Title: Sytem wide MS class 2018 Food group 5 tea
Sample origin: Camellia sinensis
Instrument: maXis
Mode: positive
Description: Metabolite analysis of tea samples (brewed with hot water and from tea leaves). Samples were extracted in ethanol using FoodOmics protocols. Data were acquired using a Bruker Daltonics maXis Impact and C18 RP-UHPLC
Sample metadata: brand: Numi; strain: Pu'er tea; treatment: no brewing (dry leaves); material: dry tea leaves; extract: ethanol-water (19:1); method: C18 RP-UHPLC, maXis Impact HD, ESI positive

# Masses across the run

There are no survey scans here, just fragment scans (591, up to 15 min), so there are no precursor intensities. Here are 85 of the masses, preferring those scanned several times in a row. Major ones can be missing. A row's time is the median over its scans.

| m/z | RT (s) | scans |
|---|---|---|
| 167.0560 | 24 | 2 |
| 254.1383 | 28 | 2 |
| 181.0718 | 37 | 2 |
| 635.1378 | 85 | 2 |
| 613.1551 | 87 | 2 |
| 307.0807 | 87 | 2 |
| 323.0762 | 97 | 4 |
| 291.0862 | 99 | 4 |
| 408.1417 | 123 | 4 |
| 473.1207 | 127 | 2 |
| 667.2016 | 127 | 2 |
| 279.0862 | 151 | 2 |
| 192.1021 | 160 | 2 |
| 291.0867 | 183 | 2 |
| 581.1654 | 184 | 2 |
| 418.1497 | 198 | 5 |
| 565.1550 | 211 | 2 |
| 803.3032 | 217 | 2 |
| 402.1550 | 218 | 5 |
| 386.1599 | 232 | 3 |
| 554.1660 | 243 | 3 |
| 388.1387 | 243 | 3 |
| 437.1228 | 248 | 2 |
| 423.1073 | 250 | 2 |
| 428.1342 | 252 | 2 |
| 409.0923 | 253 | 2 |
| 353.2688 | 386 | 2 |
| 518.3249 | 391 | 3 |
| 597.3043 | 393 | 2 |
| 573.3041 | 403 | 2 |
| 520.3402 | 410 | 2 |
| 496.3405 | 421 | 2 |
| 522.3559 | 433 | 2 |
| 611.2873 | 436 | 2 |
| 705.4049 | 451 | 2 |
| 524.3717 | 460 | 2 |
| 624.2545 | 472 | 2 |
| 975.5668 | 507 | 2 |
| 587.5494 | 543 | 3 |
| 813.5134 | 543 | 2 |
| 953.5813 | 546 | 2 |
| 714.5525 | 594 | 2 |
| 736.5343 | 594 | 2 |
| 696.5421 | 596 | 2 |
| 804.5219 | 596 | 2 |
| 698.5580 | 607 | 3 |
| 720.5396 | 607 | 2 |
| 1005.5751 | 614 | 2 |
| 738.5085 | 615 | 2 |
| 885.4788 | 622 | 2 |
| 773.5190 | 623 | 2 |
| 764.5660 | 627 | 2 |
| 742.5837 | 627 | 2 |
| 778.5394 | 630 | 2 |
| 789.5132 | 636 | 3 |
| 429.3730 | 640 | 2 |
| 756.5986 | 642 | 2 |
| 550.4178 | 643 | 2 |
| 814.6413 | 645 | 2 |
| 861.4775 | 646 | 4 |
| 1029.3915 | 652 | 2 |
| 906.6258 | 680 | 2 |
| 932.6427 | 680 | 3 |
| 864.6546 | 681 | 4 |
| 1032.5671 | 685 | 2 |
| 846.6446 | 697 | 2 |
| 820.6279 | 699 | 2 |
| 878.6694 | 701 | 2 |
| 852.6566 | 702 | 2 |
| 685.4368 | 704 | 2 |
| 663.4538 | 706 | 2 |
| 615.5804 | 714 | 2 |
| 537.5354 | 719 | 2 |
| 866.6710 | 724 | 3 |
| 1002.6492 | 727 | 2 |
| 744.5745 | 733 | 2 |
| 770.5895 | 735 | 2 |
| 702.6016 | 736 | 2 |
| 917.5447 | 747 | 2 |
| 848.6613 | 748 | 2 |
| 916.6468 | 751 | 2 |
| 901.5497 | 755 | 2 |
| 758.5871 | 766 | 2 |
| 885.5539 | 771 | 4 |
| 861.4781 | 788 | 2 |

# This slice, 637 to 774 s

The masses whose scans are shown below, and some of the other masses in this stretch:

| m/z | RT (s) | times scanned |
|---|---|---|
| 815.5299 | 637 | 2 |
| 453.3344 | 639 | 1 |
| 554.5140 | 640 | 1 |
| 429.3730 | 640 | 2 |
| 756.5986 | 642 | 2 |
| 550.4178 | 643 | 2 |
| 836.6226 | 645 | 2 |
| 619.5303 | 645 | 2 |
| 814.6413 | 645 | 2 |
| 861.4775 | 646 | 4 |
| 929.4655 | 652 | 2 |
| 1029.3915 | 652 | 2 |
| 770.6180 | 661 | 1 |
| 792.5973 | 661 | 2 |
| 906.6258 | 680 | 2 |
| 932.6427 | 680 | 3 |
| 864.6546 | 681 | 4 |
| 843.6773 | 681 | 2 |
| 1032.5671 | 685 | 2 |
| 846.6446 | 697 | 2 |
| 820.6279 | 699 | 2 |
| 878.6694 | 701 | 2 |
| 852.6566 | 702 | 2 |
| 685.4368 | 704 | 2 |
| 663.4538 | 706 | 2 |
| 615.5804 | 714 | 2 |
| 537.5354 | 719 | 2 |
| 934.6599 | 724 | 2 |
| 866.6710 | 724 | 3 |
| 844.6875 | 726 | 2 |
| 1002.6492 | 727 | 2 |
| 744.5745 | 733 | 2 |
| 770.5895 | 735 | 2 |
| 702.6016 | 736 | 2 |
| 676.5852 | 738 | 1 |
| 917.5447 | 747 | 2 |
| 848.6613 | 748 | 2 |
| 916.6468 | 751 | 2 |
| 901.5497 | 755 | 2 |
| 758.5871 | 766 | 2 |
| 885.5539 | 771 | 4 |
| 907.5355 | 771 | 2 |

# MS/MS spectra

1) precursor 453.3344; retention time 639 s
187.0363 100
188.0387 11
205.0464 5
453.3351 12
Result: Tentative composition C28H46NaO3+. Confidence 0.58.
Peaks: 453.3351 C28H46NaO3+ (precursor) | 187.0363 C9H8NaO3+
Ranked candidates for C28H46O3 [M+Na]+: Cc1c(O)cc2c(c1C=O)OC(C)(CCCC(C)CCCC(C)CCCC(C)C)CC2 (0.11) | Cc1cc(O)c(C=O)c2c1OC(C)(CCCC(C)CCCC(C)CCCC(C)C)CC2 (0.10) | CC(=O)c1c(O)ccc2c1OC(C)(CCCC(C)CCCC(C)CCCC(C)C)CC2 (0.06) | CC(=O)c1cc2c(cc1O)OC(C)(CCCC(C)CCCC(C)CCCC(C)C)CC2 (0.04) | not listed (0.69)

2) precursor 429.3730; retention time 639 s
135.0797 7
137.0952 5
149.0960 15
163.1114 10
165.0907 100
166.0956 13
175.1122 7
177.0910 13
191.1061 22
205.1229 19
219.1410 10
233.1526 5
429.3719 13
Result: Tentative composition C29H49O2+. Confidence 0.58.
Peaks: 429.3719 C29H49O2+ (precursor) | 233.1526 C15H21O2+ | 205.1229 C13H17O2+ | 191.1061 C12H15O2+ | 177.0910 C11H13O2+ | 175.1122 C12H15O+ | 165.0907 C10H13O2+ | 163.1114 C11H15O+ | 149.0960 C10H13O+ | 137.0952 C9H13O+ | 135.0797 C9H11O+

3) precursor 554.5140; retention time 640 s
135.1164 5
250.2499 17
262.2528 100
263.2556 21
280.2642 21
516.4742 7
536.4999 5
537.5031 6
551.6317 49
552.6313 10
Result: A weak lead: Cer 34:1;O3, C34H67NO4, [M+H]+. Confidence 0.59.
Peaks: 536.4999 C34H66NO3+ (H2O lost) | 280.2642 C18H34NO+ | 262.2528 C18H32N+ | 135.1164 C10H15+

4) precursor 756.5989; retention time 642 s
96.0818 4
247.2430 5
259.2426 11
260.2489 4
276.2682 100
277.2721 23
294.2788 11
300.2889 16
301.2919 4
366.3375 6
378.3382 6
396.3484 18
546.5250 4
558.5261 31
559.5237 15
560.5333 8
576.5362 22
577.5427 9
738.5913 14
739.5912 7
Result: Likely formula C43H81NO9 ([M+H]+, ion C43H82NO9+). Confidence 0.99. Likely class: Sphingolipids.
Peaks: 576.5362 C37H70NO3+ | 559.5237 C41H67+ | 558.5261 C37H68NO2+ | 546.5250 C36H68NO2+ | 396.3484 C24H46NO3+ | 378.3382 C24H44NO2+ | 366.3375 C23H44NO2+ | 300.2889 C18H38NO2+ | 294.2788 C19H36NO+ | 276.2682 C19H34N+ | 259.2426 C19H31+ | 247.2430 C18H31+

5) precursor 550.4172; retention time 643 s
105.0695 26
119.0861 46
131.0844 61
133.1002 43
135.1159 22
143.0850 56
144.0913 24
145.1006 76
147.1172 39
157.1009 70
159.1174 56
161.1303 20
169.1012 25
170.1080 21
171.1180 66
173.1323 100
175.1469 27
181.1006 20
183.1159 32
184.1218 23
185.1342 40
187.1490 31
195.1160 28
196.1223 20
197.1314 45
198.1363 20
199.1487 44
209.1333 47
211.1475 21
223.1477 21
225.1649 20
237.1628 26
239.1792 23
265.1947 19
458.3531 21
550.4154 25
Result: By mass alone: 173.1323 C13H17+, 169.1012 C13H13+, 159.1174 C12H15+, 157.1009 C12H13+, 147.1172 C11H15+, 145.1006 C11H13+, 143.0850 C11H11+, 135.1159 C10H15+, 133.1002 C10H13+, 119.0861 C9H11+, 105.0695 C8H9+.

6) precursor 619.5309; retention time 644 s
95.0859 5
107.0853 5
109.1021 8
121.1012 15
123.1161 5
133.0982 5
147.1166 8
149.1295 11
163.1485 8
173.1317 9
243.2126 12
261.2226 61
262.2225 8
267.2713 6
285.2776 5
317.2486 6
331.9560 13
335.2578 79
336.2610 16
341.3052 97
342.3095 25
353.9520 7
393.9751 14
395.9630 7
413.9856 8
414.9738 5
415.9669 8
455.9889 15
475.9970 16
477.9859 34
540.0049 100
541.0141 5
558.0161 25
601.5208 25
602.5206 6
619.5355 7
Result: Composition C39H71O5+; not identified further. A better scan would help confirm this.

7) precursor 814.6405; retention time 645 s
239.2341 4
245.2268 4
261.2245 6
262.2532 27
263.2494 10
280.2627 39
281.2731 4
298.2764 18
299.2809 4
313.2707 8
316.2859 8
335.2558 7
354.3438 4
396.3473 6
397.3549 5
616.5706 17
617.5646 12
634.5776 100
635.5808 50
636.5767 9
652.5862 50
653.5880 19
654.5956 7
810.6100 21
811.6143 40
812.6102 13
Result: Likely formula C46H87NO10 ([M+H]+, ion C46H88NO10+). Confidence 0.95. Likely class: Sphingolipids.
Peaks: 652.5862 C40H78NO5+ | 634.5776 C40H76NO4+ | 617.5646 C44H73O+ | 396.3473 C24H46NO3+ | 335.2558 C21H35O3+ | 316.2859 C18H38NO3+ | 280.2627 C18H34NO+ | 262.2532 C18H32N+ | 245.2268 C18H29+

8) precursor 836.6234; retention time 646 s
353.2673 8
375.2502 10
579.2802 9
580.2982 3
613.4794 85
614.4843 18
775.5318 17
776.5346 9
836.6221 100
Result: Elutes with scan 7, and the two masses fit one molecule, C46H87NO10, as [M+H]+ there and [M+Na]+ here. [M+Na]+ of HexCer 40:2;O4, C46H87NO10. This ion alone may not settle the call. Confidence 0.91.
Peaks: 836.6221 C46H87NNaO10+ (precursor) | 613.4794 C37H66NaO5+

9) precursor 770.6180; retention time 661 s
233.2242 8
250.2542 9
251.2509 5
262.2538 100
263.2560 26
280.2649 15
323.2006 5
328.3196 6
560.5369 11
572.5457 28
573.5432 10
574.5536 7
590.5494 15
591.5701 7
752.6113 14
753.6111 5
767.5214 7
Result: [M+H]+ of HexCer 38:2;O3, C44H83NO9. Confidence 0.98.
Peaks: 591.5701 C39H75O3+ | 590.5494 C38H72NO3+ | 574.5536 C38H72NO2+ | 573.5432 C35H73O5+ | 560.5369 C37H70NO2+ | 328.3196 C20H42NO2+ | 323.2006 C22H27O2+ | 262.2538 C18H32N+

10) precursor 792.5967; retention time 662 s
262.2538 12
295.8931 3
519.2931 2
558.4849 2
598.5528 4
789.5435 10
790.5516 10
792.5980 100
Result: Elutes with scan 9, and the two masses fit one molecule, C44H83NO9, as [M+H]+ there and [M+Na]+ here. A weak lead: HexCer 38:2;O3, C44H83NO9, [M+Na]+.

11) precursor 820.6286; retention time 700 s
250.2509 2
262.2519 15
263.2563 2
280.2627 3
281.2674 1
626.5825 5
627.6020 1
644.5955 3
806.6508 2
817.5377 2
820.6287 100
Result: Tentative composition C48H86NO9+. Confidence 0.61.
Peaks: 820.6287 C48H86NO9+ (precursor) | 644.5955 C42H78NO3+ | 280.2627 C18H34NO+ | 262.2519 C18H32N+

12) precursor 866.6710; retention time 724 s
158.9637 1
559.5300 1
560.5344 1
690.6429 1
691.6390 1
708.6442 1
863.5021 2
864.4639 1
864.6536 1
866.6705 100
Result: Composition C48H93NNaO10+; not identified further. This ion alone may not settle the call.

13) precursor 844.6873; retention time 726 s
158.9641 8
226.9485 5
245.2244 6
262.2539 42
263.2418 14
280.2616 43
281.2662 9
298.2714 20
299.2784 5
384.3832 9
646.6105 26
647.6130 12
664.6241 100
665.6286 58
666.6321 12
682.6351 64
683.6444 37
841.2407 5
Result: Likely formula C48H93NO10 ([M+H]+, ion C48H94NO10+). Confidence 0.90. Likely class: Sphingolipids.
Peaks: 682.6351 C42H84NO5+ | 664.6241 C42H82NO4+ | 646.6105 C42H80NO3+ | 384.3832 C24H50NO2+ | 280.2616 C18H34NO+ | 262.2539 C18H32N+

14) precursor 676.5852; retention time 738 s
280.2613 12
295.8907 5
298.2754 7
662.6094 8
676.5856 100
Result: A weak lead: Cer 40:1;O4, C40H79NO5, [M+Na]+. Confidence 0.65.
Peaks: 676.5856 C40H79NNaO5+ (precursor) | 298.2754 C18H36NO2+

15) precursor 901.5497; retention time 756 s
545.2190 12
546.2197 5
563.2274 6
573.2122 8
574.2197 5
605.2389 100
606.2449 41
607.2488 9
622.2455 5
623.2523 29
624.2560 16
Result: [M+H]+ of C55H72N4O7; a weak lead is C=Cc1c(C)c2cc3nc(c4c5[nH]c(cc6nc(cc1[nH]2)C(C=O)=C6CC)c(C)c5C(=O)C4(O)C(=O)OC)C(CCC(=O)OCC=C(C)CCCC(C)CCCC(C)CCCC(C)C)C3C or something close to it. Confidence 0.52. Likely class: Tetrapyrroles and derivatives.
Peaks: 624.2560 C35H36N4O7+• | 623.2523 C35H35N4O7+ | 605.2389 C35H33N4O6+ | 574.2197 C36H32NO6+ | 573.2122 C34H29N4O5+ | 563.2274 C33H31N4O5+ | 545.2190 C33H29N4O4+

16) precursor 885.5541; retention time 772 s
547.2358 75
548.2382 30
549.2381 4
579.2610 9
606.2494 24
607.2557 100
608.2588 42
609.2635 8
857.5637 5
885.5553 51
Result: Likely formula C55H72N4O6 ([M+H]+, ion C55H73N4O6+). Confidence 0.90. Likely class: Tetrapyrroles and derivatives.
Peaks: 885.5553 C55H73N4O6+ (precursor) | 607.2557 C35H35N4O6+ | 606.2494 C35H34N4O6+• | 579.2610 C34H35N4O5+ | 547.2358 C33H31N4O4+

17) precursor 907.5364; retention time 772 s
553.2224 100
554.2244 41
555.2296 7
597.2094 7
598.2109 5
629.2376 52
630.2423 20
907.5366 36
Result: Elutes with scan 16, and together they fit one molecule, C55H72N4O6, as [M+H]+ there and [M+Na]+ here. So this ion is probably C55H72N4NaO6+.
Peaks: 907.5366 C55H72N4NaO6+ (precursor) | 597.2094 C34H30N4NaO5+
Ranked candidates for C55H72N4O6 [M+Na]+: Pheophytin-b, C=Cc1c(C)c2cc3nc(c4c5[nH]c(cc6nc(cc1[nH]2)C(C=O)=C6CC)c(C)c5C(=O)C4C(=O)OC)C(CCC(=O)OCC=C(C)CCCC(C)CCCC(C)CCCC(C)C)C3C (0.13) | not listed (0.87)

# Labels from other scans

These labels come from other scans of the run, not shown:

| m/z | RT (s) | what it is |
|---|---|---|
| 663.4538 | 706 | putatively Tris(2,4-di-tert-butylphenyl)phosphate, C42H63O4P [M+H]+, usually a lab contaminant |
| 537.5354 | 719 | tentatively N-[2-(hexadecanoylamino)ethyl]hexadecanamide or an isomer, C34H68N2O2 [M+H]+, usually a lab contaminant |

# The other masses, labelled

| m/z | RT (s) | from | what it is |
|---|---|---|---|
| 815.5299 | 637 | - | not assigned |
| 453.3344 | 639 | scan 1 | tentatively C28H46NaO3+ |
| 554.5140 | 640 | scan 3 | tentatively Cer 34:1;O3, C34H67NO4 [M+H]+ |
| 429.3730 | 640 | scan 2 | tentatively C29H49O2+ |
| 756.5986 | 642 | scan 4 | probably C43H81NO9 [M+H]+ |
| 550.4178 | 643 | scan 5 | not assigned |
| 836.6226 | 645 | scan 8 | likely HexCer 40:2;O4, C46H87NO10 [M+Na]+ |
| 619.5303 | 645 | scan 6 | probably C39H71O5+ |
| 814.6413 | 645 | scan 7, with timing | probably [M+H]+ of the molecule that gives 836.6226 (likely HexCer 40:2;O4) |
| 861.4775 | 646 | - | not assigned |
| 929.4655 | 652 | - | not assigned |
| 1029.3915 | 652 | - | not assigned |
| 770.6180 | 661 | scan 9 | HexCer 38:2;O3, C44H83NO9 [M+H]+ |
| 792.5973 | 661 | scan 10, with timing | probably [M+Na]+ of the molecule that gives 770.6180 (HexCer 38:2;O3) |
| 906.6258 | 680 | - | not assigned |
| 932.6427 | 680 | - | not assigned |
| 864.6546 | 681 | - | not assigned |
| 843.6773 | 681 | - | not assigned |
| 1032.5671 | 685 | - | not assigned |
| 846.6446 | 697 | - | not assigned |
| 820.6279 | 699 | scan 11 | tentatively C48H86NO9+ |
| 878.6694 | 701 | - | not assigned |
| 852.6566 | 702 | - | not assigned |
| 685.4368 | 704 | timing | probably [M+Na]+ of the molecule that gives 663.4538 (putatively Tris(2,4-di-tert-butylphenyl)phosphate), usually a lab contaminant |
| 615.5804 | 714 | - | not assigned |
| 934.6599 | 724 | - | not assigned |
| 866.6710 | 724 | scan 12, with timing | probably [M+Na]+ of the molecule that gives 844.6875 (C48H93NO10) |
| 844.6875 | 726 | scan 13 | probably C48H93NO10 [M+H]+ |
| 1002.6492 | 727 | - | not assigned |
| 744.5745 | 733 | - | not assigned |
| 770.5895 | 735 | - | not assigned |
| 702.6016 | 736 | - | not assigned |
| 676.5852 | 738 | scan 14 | tentatively Cer 40:1;O4, C40H79NO5 [M+Na]+ |
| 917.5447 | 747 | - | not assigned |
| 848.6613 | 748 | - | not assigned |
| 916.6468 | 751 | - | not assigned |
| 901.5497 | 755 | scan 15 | tentatively C=Cc1c(C)c2cc3nc(c4c5[nH]c(cc6nc(cc1[nH]2)C(C=O)=C6CC)c(C)c5C(=O)C4(O)C(=O)OC)C(CCC(=O)OCC=C(C)CCCC(C)CCCC(C)CCCC(C)C)C3C or an isomer, C55H72N4O7 [M+H]+ |
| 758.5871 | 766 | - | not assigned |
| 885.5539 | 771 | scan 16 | probably C55H72N4O6 [M+H]+ |
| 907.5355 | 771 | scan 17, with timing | probably [M+Na]+ of the molecule that gives 885.5539 (C55H72N4O6) |

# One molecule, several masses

- At 645 s, 2 masses probably come from one molecule, likely HexCer 40:2;O4 (C46H87NO10): 836.6226 [M+Na]+ and 814.6413 [M+H]+.
- At 661 s, 2 masses probably come from one molecule, HexCer 38:2;O3 (C44H83NO9): 770.6180 [M+H]+ and 792.5973 [M+Na]+.
- At 706 s, 2 masses probably come from one molecule, putatively Tris(2,4-di-tert-butylphenyl)phosphate (C42H63O4P), usually a lab contaminant: 663.4538 [M+H]+ and 685.4368 [M+Na]+.
- At 726 s, 2 masses probably come from one molecule, C48H93NO10: 844.6875 [M+H]+ and 866.6710 [M+Na]+.
- At 771 s, 2 masses probably come from one molecule, C55H72N4O6: 885.5539 [M+H]+ and 907.5355 [M+Na]+.